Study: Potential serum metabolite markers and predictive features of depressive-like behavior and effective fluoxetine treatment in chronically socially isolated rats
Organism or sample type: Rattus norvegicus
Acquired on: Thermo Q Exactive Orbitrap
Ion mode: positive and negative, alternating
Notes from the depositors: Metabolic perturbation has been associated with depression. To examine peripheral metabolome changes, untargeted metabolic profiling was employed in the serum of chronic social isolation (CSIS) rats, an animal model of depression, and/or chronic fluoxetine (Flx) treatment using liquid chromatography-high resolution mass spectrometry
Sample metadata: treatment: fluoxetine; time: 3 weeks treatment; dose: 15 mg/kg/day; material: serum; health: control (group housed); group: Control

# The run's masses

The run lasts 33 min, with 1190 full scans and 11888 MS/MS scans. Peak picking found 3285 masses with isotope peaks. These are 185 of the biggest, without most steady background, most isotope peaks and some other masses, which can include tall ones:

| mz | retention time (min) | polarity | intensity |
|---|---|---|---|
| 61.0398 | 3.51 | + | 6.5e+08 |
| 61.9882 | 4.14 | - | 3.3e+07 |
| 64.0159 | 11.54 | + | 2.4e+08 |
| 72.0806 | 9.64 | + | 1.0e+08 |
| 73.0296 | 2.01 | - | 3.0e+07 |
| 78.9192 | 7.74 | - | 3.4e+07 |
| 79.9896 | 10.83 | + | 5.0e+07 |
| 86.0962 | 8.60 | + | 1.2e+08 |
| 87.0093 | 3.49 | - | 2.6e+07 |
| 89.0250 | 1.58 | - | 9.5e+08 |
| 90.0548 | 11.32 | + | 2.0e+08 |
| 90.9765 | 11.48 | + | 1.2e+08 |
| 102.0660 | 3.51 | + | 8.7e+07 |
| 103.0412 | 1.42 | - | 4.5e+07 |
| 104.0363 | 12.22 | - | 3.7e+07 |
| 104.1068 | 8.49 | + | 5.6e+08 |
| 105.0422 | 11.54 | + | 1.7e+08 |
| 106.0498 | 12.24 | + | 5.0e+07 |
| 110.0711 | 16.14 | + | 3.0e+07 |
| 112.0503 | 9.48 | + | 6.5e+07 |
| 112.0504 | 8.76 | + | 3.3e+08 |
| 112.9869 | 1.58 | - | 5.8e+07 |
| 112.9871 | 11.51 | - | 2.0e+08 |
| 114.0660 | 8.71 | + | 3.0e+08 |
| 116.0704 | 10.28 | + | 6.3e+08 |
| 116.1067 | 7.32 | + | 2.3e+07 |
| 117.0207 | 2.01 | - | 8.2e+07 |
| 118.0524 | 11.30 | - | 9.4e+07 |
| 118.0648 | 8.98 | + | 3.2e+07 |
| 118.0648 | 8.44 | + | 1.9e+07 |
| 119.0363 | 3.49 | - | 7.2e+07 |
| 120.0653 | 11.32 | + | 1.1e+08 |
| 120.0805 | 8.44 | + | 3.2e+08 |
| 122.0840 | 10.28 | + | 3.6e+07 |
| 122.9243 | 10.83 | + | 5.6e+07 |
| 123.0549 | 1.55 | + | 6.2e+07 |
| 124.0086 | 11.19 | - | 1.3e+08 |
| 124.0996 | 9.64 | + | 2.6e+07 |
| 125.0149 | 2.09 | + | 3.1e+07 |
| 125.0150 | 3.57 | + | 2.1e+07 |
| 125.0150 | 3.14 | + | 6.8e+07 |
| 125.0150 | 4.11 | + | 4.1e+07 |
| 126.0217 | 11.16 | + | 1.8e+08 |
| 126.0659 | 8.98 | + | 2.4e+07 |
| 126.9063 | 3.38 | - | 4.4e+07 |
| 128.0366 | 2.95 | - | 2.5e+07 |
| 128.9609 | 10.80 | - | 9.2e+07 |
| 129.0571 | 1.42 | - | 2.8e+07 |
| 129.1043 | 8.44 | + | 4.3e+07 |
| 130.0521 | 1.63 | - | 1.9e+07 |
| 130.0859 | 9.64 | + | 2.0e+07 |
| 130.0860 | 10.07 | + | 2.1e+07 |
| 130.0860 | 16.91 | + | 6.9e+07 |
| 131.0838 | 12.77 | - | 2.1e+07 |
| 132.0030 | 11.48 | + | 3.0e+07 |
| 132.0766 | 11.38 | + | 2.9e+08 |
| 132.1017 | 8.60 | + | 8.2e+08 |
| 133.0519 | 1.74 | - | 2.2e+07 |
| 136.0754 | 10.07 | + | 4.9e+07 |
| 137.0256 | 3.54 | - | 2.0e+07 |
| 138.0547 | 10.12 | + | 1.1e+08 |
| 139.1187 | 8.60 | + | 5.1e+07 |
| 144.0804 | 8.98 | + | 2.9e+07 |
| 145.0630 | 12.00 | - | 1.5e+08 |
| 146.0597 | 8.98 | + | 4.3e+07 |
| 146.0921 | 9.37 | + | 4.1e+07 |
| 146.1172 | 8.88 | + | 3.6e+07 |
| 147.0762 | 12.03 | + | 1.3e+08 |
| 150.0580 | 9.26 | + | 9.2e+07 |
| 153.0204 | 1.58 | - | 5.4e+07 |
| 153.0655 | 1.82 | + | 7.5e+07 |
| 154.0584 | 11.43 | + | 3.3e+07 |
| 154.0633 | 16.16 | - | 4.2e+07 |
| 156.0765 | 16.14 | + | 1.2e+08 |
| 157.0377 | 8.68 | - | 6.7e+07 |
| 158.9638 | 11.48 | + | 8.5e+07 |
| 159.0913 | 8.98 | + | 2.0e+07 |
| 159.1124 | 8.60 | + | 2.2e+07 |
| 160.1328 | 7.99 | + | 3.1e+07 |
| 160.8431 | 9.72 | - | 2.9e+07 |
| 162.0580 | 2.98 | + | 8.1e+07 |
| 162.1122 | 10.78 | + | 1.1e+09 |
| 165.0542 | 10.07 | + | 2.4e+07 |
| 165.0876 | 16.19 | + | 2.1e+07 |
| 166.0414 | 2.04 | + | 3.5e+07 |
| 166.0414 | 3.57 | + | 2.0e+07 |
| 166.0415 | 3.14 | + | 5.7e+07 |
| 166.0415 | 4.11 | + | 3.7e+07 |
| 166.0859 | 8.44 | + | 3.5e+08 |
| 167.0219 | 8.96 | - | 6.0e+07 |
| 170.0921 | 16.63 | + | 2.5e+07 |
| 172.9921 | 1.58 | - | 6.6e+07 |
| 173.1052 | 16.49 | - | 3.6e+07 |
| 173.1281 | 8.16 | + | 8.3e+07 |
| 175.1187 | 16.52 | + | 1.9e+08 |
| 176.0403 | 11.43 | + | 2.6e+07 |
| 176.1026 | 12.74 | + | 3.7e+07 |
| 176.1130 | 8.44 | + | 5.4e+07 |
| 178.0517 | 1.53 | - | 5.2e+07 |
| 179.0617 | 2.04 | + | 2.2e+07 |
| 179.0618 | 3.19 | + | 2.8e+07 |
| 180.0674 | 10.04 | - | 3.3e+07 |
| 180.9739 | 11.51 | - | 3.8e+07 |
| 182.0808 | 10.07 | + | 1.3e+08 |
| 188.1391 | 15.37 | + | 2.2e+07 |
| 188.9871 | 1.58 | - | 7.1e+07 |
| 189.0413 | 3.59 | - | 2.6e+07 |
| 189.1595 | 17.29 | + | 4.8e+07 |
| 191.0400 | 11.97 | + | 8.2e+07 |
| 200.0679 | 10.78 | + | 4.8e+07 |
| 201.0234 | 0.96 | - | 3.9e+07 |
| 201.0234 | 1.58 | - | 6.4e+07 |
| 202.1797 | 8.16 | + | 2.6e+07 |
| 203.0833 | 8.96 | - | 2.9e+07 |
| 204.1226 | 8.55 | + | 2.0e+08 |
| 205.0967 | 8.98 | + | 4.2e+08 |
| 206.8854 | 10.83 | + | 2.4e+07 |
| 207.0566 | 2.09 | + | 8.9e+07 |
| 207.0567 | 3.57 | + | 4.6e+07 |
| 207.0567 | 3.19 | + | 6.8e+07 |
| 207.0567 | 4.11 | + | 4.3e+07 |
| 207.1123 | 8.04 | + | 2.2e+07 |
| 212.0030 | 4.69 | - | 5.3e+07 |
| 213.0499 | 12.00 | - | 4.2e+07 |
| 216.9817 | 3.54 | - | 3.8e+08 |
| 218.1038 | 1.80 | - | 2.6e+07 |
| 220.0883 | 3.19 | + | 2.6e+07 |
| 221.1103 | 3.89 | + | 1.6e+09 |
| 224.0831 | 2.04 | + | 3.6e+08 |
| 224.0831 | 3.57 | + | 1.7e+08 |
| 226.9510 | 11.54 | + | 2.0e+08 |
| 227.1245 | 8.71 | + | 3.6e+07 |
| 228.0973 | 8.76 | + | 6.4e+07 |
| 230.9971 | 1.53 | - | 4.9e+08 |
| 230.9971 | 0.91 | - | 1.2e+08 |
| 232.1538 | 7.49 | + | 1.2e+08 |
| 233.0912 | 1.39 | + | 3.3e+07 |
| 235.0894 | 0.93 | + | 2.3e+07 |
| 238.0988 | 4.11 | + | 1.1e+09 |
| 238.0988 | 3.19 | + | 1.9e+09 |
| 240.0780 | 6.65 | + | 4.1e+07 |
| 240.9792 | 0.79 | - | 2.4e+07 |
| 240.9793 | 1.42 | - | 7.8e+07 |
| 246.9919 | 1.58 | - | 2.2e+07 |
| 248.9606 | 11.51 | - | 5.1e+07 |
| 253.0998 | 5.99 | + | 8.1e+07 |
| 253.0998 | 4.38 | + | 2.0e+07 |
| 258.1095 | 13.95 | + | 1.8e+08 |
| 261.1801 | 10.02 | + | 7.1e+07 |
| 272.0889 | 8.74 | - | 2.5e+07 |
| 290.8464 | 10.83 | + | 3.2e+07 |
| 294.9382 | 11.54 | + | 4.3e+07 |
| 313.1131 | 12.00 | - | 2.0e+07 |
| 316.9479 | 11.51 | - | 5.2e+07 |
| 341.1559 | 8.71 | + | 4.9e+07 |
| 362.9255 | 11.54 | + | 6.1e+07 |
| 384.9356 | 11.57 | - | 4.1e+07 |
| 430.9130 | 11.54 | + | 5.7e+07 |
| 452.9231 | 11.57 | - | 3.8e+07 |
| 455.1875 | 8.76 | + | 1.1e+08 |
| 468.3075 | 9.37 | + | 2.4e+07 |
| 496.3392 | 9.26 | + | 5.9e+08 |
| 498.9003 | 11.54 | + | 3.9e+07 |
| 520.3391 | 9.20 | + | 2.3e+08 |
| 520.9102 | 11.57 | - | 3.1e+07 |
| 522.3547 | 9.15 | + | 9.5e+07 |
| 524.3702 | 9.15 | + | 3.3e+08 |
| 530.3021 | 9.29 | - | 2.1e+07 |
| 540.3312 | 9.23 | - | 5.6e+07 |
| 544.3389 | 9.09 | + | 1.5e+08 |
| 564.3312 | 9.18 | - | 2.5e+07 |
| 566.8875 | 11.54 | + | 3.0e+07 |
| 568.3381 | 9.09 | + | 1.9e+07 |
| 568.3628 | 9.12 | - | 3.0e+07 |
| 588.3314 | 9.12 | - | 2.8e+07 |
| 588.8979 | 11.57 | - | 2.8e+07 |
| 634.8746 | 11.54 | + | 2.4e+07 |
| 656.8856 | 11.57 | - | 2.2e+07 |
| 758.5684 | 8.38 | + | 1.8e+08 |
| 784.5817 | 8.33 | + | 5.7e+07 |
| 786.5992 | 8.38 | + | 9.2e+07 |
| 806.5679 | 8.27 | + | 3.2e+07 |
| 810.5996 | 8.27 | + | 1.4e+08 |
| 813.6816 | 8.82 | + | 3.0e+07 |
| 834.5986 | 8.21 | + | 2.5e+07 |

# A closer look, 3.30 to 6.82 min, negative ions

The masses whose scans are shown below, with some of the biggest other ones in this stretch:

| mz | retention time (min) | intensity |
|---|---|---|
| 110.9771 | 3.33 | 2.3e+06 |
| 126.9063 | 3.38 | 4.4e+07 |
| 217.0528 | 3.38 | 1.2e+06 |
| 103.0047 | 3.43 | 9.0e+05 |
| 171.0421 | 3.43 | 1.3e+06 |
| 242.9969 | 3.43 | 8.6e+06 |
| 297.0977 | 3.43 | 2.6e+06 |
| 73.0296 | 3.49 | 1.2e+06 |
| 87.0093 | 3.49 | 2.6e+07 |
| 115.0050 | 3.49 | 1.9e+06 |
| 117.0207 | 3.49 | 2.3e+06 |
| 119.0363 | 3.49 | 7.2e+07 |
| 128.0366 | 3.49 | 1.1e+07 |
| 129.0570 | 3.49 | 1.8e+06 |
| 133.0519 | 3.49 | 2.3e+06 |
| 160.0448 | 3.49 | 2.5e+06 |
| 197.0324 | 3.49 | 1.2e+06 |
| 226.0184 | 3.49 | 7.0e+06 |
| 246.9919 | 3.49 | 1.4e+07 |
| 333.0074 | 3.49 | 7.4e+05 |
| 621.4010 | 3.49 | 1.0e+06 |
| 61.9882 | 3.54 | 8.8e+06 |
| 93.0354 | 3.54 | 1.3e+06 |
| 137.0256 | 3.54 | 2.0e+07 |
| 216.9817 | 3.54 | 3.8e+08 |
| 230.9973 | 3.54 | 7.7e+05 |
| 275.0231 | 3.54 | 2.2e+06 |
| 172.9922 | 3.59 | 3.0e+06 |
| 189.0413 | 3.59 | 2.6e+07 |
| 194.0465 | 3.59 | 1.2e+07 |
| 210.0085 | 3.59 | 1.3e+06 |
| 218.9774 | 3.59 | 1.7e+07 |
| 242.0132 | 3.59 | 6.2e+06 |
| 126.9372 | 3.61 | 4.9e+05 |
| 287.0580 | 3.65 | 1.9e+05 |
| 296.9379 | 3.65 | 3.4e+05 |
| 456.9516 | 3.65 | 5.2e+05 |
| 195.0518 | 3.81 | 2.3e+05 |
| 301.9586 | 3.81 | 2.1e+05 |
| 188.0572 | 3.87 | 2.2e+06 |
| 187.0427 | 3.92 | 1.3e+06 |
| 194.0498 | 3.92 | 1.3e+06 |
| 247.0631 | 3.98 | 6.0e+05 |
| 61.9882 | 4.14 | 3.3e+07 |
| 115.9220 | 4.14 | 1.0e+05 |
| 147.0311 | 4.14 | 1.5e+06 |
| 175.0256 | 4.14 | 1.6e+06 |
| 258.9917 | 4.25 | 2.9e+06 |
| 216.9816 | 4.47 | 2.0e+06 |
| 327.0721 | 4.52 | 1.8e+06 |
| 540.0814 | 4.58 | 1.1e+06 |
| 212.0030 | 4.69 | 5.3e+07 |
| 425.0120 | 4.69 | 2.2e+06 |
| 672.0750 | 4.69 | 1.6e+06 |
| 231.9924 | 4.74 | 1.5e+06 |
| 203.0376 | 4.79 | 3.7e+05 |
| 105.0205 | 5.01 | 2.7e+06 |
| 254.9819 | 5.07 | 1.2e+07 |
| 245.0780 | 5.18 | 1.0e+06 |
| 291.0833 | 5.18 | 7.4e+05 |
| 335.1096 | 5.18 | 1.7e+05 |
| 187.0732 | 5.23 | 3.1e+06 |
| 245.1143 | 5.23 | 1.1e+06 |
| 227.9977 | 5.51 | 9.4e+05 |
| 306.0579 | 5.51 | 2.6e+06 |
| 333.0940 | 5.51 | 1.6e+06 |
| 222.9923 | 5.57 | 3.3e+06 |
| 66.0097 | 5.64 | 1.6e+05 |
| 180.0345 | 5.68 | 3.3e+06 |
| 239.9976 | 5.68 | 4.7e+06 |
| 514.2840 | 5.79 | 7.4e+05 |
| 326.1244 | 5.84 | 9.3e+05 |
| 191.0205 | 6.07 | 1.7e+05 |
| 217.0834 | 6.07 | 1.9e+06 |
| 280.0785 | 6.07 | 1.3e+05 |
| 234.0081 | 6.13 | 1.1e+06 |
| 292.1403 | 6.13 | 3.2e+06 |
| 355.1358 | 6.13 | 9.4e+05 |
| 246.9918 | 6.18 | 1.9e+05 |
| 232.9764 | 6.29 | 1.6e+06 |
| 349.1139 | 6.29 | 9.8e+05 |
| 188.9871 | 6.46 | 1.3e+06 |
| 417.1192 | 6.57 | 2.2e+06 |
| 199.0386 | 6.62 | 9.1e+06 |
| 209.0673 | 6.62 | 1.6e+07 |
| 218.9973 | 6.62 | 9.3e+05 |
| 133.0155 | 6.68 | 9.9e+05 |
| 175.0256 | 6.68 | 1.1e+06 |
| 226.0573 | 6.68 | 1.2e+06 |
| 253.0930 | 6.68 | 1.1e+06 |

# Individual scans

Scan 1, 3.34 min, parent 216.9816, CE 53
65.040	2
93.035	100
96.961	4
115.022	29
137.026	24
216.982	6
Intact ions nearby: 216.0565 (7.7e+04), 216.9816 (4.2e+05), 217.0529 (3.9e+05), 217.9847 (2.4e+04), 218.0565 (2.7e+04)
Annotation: Best ion formula, uncertain: C7H5O6S-. Class: Organic sulfuric acids and derivatives.
Annotated peaks:
93.035: C6H5O- (CO5S lost)
96.961: HO4S- (C7H4O2 lost)
137.026: C7H5O3- (SO3 lost)
216.982: precursor

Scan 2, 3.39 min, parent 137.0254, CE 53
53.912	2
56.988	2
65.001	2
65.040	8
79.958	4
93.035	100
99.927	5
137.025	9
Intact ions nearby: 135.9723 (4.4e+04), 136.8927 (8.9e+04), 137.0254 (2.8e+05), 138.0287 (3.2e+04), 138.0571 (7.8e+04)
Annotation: Precursor loses CO2 to 93.035.

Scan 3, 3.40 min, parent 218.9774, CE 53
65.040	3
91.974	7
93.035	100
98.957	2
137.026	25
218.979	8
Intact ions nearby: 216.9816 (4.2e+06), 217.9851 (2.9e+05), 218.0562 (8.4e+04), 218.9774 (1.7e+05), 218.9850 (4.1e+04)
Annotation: Best ion formula, uncertain: C7H5O6S-. What was isolated is the M+2 isotope of that ion.

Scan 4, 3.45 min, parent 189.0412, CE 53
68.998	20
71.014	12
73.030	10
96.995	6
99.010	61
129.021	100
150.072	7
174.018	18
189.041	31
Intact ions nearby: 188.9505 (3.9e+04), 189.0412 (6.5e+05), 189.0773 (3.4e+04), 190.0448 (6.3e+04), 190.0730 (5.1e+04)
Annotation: Precursor loses C2H4O2 to 129.021.

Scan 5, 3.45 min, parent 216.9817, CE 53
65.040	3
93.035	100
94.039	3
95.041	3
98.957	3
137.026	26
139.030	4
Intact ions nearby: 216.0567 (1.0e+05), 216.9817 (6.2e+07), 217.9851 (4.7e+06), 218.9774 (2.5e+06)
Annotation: Best ion formula, uncertain: C7H5O6S-. Class: Organic sulfuric acids and derivatives.
Possible structures for C7H6O6S [M-H]- (probability):
4-Hydroxybenzoic acid sulfate, O=C(O)c1ccc(OS(=O)(=O)O)cc1 (0.11)
3-Hydroxybenzoic acid sulfate, O=C(O)c1cccc(OS(=O)(=O)O)c1 (0.10)
none of these (0.79)
Annotated peaks:
93.035: C6H5O- (CO5S lost)
137.026: C7H5O3- (SO3 lost)

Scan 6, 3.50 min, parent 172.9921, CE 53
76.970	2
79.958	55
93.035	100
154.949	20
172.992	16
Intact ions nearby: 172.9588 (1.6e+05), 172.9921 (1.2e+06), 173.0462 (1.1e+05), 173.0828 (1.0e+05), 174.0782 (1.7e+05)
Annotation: Ion C6H5O4S-, likely [M-H]- of C6H6O4S; structure open.
Possible structures for C6H6O4S [M-H]- (probability):
O-phenolsulfonic acid, O=S(=O)(O)c1ccccc1O (0.20)
Phenylsulfate, O=S(=O)(O)Oc1ccccc1 (0.18)
Phenolsulfonic acid, O=S(=O)(O)c1ccc(O)cc1 (0.09)
m-Phenolsulfonic acid, O=S(=O)(O)c1cccc(O)c1 (0.09)
4-oxocyclohexa-1,5-diene-1-sulfonic acid, O=C1C=CC(S(=O)(=O)O)=CC1 (0.08)
none of these (0.36)
Annotated peaks:
93.035: C6H5O- (SO3 lost)
172.992: precursor

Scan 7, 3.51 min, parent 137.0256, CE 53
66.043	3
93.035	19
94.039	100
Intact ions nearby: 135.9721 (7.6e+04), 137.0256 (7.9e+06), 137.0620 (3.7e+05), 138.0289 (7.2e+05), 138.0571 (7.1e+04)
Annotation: Elutes with scan 5, which has this ion among its fragments, so it may be a piece broken off in the ion source. From this scan alone: Precursor loses CO2 to 93.035.

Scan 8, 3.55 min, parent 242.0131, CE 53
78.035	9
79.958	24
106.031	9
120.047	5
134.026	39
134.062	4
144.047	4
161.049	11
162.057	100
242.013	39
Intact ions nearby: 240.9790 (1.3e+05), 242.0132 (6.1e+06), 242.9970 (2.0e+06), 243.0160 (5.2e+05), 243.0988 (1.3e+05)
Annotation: Ion C9H8NO5S-, likely [M-H]- of C9H9NO5S; structure open.
Possible structures for C9H9NO5S [M-H]- (probability):
C=CC(=O)Nc1ccc(OS(=O)(=O)O)cc1 (in silico) (0.15)
O=C1CCc2cc(OS(=O)(=O)O)ccc2N1 (in silico) (0.05)
none of these (0.80)
Annotated peaks:
78.035: C5H4N- (C4H4O5S lost)
106.031: C6H4NO- (C3H4O4S lost)
161.049: C9H7NO2-•
162.057: C9H8NO2- (SO3 lost)
242.013: precursor

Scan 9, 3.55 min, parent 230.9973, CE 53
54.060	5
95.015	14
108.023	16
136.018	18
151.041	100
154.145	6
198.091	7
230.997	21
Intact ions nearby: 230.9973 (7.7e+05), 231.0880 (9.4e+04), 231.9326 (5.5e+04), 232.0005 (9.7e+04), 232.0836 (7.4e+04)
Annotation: Best ion formula, uncertain: C8H7O6S-.
Possible structures for C8H8O6S [M-H]- (probability):
methyl-4-hydroxybenzoate O-sulfate, COC(=O)c1ccc(OS(=O)(=O)O)cc1 (0.21)
Vanillin-4-sulfate, COc1cc(C=O)ccc1OS(=O)(=O)O (0.04)
none of these (0.75)
Annotated peaks:
95.015: C5H3O2- (C3H4O4S lost)
108.023: C6H4O2-•
136.018: C7H4O3-•
151.041: C8H7O3- (SO3 lost)
230.997: precursor

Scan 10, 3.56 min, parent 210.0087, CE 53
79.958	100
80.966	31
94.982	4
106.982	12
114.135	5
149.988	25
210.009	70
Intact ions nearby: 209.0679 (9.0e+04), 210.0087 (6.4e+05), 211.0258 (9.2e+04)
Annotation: Reads as inorganic or metal-containing ion.

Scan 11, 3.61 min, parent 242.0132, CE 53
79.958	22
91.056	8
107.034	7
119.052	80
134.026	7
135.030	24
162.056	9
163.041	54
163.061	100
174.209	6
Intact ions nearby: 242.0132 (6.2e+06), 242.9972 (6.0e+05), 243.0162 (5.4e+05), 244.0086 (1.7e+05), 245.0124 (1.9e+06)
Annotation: Best ion formula, uncertain: C9H8NO5S-.
Possible structures for C9H9NO5S [M-H]- (probability):
[4-(3-amino-3-oxoprop-1-enyl)phenyl] hydrogen sulfate, NC(=O)C=Cc1ccc(OS(=O)(=O)O)cc1 (in silico) (0.08)
NS(=O)(=O)Oc1ccc(C=CC(=O)O)cc1 (in silico) (0.06)
[3-(3-amino-3-oxoprop-1-enyl)phenyl] hydrogen sulfate, NC(=O)C=Cc1cccc(OS(=O)(=O)O)c1 (0.03)
none of these (0.83)
Annotated peaks:
91.056: C7H7- (C2HNO5S lost)
119.052: C8H7O- (CHNO4S lost)
134.026: C7H4NO2- (C2H4O3S lost)
162.056: C9H8NO2- (SO3 lost)
163.041: C9H7O3- (HNO2S lost)

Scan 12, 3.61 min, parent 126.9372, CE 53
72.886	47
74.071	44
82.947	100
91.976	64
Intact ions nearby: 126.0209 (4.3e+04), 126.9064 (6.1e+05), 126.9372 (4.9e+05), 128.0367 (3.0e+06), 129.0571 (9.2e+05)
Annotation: Reads as inorganic or metal-containing ion. The spectrum may be mixed.

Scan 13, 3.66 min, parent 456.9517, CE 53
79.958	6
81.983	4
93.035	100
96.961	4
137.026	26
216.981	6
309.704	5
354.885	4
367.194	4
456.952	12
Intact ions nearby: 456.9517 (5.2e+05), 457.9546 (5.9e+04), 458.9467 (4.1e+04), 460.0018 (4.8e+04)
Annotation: Formula candidates: C10H10N4O11PS2- 0.11.

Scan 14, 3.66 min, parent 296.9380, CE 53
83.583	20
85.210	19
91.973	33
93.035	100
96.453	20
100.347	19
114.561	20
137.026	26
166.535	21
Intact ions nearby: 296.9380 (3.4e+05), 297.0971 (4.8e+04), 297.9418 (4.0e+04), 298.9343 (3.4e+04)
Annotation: Ion C7H5O9S2-, likely [M-H]- of C7H6O9S2; structure open. Some main peaks are unassigned, so the spectrum may be mixed.

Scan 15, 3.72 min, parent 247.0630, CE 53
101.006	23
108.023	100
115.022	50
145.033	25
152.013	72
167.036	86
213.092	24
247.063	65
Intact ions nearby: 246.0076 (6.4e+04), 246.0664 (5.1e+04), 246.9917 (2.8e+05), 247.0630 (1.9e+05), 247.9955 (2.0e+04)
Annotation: Precursor loses C5H8O4 to 115.022. The spectrum may be mixed.

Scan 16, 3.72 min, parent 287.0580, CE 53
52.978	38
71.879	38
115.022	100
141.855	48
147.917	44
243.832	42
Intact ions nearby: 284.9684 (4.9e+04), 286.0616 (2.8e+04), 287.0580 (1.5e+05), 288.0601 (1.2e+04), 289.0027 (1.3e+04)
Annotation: Reads as inorganic or metal-containing ion.

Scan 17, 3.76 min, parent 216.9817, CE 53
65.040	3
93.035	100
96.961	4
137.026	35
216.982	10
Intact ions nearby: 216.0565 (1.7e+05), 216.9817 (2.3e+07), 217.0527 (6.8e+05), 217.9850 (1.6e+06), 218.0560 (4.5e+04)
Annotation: Best ion formula, uncertain: C7H5O6S-.
Possible structures for C7H6O6S [M-H]- (probability):
4-Hydroxybenzoic acid sulfate, O=C(O)c1ccc(OS(=O)(=O)O)cc1 (0.11)
3-Hydroxybenzoic acid sulfate, O=C(O)c1cccc(OS(=O)(=O)O)c1 (0.10)
none of these (0.79)
Annotated peaks:
93.035: C6H5O- (CO5S lost)
96.961: HO4S- (C7H4O2 lost)
137.026: C7H5O3- (SO3 lost)
216.982: precursor

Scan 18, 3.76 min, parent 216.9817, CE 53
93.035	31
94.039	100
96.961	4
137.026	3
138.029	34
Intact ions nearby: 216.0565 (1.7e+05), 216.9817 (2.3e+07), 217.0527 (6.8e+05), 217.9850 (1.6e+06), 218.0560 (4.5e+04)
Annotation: Best ion formula, uncertain: C7H5O6S-. Some main peaks are unassigned, so the spectrum may be mixed.

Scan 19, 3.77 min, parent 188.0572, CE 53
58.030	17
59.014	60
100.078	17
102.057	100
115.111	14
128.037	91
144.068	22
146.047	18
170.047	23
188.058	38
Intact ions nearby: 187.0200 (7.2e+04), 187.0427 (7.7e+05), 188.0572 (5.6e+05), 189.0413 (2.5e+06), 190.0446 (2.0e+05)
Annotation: Precursor loses H2O to 170.047, CO2 to 144.068, C2H4O2 to 128.037, C3H2O3 to 102.057.

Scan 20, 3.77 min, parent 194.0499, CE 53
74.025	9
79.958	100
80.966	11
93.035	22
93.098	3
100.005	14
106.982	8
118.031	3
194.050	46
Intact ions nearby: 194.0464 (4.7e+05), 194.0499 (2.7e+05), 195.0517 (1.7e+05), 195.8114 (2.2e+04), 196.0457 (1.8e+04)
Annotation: No annotation. The spectrum may be mixed.

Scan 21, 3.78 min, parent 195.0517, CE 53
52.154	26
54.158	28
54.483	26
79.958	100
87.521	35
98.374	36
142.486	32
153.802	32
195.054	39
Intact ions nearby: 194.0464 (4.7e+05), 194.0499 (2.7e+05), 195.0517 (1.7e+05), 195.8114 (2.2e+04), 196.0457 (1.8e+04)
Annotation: Best ion formula, uncertain: C6H12NO4S-. What was isolated is the M+1 isotope of that ion.

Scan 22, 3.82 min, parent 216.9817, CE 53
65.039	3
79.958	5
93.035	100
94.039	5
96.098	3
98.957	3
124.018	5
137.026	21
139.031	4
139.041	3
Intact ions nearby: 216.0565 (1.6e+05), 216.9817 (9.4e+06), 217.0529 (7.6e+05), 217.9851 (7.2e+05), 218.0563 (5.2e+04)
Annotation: Best ion formula, uncertain: C7H5O6S-. Class: Organic sulfuric acids and derivatives.
Possible structures for C7H6O6S [M-H]- (probability):
4-Hydroxybenzoic acid sulfate, O=C(O)c1ccc(OS(=O)(=O)O)cc1 (0.11)
3-Hydroxybenzoic acid sulfate, O=C(O)c1cccc(OS(=O)(=O)O)c1 (0.10)
none of these (0.79)
Annotated peaks:
93.035: C6H5O- (CO5S lost)
137.026: C7H5O3- (SO3 lost)

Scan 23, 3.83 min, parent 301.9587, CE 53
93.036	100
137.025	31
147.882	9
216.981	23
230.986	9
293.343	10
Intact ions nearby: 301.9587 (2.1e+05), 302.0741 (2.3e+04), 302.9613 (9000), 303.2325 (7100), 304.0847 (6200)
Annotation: Formula candidates: C11H10BrClNO2- 0.27.

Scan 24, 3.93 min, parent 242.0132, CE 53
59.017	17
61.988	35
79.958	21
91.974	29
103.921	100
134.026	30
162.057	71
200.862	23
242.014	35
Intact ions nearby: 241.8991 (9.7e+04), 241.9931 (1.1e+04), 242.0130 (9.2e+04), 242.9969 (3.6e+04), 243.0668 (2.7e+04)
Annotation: Best ion formula, uncertain: C9H8NO5S-. The spectrum may be mixed.

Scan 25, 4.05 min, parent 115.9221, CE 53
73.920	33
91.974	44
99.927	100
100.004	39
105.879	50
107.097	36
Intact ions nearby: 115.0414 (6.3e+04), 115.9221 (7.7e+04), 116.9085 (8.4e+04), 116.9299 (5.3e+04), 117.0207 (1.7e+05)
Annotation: Reads as inorganic or metal-containing ion.

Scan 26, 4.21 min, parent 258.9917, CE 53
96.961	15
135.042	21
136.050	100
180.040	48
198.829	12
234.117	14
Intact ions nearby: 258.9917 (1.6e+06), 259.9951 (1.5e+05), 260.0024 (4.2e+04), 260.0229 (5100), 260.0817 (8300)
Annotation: The ion is C9H7O7S-. This scan alone may not settle the call. Some main peaks are unassigned, so the spectrum may be mixed.

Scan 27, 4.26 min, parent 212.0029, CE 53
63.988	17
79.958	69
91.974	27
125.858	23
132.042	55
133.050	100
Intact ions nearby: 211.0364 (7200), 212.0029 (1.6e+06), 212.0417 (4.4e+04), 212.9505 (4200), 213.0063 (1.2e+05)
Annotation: Best ion formula, uncertain: C8H6NO4S-. Some main peaks are unassigned, so the spectrum may be mixed.

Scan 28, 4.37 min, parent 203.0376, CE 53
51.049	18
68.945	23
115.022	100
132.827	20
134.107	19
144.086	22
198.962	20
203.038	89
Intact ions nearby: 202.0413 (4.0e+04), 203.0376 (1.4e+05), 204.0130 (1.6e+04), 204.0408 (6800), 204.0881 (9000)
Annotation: Formula candidates: C8H11O4S- 0.16.

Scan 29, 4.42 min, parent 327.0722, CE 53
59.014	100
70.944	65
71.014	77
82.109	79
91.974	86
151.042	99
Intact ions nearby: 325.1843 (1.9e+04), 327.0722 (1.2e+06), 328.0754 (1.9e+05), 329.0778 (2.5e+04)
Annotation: Best ion formula, uncertain: C14H15O9-. This scan alone may not settle the call.

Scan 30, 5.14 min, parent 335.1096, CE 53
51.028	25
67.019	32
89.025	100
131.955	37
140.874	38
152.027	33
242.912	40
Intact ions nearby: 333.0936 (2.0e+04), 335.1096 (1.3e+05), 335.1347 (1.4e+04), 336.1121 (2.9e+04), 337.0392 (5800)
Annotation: No confident match or formula.

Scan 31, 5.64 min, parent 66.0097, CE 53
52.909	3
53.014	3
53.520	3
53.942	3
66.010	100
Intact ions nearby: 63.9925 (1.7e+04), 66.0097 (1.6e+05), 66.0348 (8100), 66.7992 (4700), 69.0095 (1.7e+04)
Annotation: Best ion formula, uncertain: C2N3-.

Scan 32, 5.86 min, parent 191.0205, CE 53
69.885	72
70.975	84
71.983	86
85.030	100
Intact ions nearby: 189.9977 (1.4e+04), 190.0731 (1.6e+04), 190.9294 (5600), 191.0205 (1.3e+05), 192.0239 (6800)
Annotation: Reads as inorganic or metal-containing ion.

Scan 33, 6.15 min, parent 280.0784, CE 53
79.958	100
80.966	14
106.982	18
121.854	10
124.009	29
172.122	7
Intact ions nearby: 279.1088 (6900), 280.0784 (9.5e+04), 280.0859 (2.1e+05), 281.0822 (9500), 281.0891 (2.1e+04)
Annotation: Probably not a sample metabolite as such: calcium adduct ion, CaC13H19NOCl-. The spectrum may be mixed.

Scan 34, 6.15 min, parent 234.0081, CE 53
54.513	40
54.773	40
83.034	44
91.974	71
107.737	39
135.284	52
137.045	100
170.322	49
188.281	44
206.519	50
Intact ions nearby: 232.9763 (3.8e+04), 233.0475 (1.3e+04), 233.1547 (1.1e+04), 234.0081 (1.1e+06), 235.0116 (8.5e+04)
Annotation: Best ion formula, uncertain: C7H8NO6S-. This scan alone may not settle the call. Some main peaks are unassigned, so the spectrum may be mixed.

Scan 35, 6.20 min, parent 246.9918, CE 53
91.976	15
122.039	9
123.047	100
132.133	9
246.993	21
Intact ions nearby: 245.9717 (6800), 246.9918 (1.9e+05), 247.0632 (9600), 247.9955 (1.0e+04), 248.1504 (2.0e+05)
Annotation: The ion is C8H7O7S-. This scan alone may not settle the call. Some main peaks are unassigned, so the spectrum may be mixed.

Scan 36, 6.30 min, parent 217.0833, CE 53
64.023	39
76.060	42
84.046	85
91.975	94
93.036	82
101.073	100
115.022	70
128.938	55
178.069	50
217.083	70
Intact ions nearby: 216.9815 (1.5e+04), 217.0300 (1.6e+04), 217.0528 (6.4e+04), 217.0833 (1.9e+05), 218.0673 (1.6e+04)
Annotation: [M-H]- of C8H14N2O5; best candidate, uncertain: N-lactoylglutamine, CC(O)C(=O)NC(CCC(N)=O)C(=O)O. This scan alone may not settle the call.
Possible structures for C8H14N2O5 [M-H]- (probability):
N-lactoylglutamine, CC(O)C(=O)NC(CCC(N)=O)C(=O)O (0.60)
none of these (0.40)
Annotated peaks:
84.046: C4H6NO- (C4H7NO4 lost)
93.036: C6H5O- (C2H8N2O4 lost)
101.073: C4H9N2O- (C4H4O4 lost)
217.083: precursor

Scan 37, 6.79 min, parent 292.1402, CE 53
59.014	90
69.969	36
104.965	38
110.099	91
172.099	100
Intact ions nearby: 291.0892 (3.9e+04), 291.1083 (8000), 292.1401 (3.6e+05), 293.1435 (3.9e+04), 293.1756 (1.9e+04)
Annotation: Best ion formula, uncertain: C12H22NO7-. This scan alone may not settle the call.
Annotated peaks:
59.014: C2H3O2-
172.099: C8H14NO3- (C4H8O4 lost)

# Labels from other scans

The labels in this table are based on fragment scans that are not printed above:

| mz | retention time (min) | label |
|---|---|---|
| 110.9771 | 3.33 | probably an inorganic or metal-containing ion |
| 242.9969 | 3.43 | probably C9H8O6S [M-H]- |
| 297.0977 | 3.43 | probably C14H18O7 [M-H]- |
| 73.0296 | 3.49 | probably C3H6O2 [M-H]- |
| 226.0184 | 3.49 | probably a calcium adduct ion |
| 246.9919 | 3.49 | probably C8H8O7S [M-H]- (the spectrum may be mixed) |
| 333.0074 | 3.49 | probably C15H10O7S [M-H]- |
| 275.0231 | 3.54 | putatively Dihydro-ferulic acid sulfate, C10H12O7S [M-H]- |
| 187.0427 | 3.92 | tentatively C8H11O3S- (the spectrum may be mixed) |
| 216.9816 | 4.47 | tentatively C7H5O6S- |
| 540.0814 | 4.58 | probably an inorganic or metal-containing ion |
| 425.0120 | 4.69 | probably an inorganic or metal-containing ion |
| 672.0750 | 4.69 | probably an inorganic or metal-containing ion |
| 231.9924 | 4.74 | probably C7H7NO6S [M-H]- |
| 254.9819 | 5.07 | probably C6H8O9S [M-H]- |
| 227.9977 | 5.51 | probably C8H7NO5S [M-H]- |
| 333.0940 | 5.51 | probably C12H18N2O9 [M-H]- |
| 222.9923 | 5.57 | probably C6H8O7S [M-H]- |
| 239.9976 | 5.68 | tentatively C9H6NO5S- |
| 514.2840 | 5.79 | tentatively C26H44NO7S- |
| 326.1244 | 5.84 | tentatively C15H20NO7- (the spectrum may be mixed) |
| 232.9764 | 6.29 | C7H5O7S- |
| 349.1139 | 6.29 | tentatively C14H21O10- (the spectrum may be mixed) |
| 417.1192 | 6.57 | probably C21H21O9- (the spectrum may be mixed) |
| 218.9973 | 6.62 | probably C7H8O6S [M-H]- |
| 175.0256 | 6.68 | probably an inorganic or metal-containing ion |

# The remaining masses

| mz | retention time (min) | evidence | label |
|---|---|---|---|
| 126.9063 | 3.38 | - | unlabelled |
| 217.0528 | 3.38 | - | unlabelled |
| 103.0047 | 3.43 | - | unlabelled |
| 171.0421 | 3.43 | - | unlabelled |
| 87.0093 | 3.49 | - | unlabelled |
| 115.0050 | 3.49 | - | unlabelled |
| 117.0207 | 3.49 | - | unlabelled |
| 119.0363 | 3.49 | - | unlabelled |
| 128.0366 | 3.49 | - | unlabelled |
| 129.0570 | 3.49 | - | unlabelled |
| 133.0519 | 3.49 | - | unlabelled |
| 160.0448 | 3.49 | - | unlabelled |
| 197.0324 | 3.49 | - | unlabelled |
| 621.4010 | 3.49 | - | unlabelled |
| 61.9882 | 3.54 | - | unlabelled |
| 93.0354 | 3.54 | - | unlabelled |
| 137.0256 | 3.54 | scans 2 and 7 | unlabelled |
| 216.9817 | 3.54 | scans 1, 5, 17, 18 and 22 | tentatively C7H5O6S- |
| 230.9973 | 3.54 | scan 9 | tentatively C8H7O6S- |
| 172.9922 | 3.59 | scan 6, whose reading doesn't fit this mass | unlabelled |
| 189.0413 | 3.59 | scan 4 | unlabelled |
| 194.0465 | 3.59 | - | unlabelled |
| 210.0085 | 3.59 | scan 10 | probably an inorganic or metal-containing ion |
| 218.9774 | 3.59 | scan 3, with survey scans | probably an isotope peak of 216.9817 |
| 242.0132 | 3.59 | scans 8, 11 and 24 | probably C9H9NO5S [M-H]- |
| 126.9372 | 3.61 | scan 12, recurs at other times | probably an inorganic or metal-containing ion (perhaps background, or a peak's tail) |
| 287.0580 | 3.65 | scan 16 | probably an inorganic or metal-containing ion |
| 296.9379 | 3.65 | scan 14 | probably C7H6O9S2 [M-H]- (the spectrum may be mixed) |
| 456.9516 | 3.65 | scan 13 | unlabelled |
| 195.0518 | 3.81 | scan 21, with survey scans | probably an isotope peak of 194.0498 |
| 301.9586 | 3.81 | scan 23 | unlabelled |
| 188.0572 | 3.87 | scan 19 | unlabelled |
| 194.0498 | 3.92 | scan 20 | unlabelled |
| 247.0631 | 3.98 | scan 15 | unlabelled |
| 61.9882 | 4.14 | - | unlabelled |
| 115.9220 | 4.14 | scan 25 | probably an inorganic or metal-containing ion |
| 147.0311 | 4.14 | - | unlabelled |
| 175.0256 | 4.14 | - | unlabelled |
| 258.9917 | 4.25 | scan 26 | probably C9H7O7S- (the spectrum may be mixed) |
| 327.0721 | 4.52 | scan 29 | tentatively C14H15O9- |
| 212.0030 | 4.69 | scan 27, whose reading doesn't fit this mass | unlabelled |
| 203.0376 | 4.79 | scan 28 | unlabelled |
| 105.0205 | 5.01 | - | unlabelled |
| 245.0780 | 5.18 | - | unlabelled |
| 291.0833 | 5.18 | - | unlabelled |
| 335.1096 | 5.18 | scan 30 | unlabelled |
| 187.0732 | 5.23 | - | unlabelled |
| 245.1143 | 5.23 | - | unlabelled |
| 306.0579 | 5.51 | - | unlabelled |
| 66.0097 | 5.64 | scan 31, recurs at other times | tentatively C2N3- (perhaps background, or a peak's tail) |
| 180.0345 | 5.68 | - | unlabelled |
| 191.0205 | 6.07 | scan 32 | probably an inorganic or metal-containing ion |
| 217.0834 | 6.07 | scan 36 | tentatively N-lactoylglutamine, C8H14N2O5 [M-H]- |
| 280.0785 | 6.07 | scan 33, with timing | probably [M+NO3]- of the molecule that gives 217.0834 (tentatively N-lactoylglutamine) |
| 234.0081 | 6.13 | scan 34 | tentatively C7H8NO6S- (the spectrum may be mixed) |
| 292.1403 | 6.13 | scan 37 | tentatively C12H22NO7- |
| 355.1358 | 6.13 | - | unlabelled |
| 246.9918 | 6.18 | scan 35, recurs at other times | probably C8H7O7S- (the spectrum may be mixed) (perhaps background, or a peak's tail) |
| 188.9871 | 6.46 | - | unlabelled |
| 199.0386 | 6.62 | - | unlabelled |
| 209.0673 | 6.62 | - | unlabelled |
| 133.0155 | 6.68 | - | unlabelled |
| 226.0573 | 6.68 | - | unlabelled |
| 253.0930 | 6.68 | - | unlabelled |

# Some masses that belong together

- At 6.07 min, 2 masses probably come from one molecule, tentatively N-lactoylglutamine (C8H14N2O5): 217.0834 [M-H]- and 280.0785 [M+NO3]-.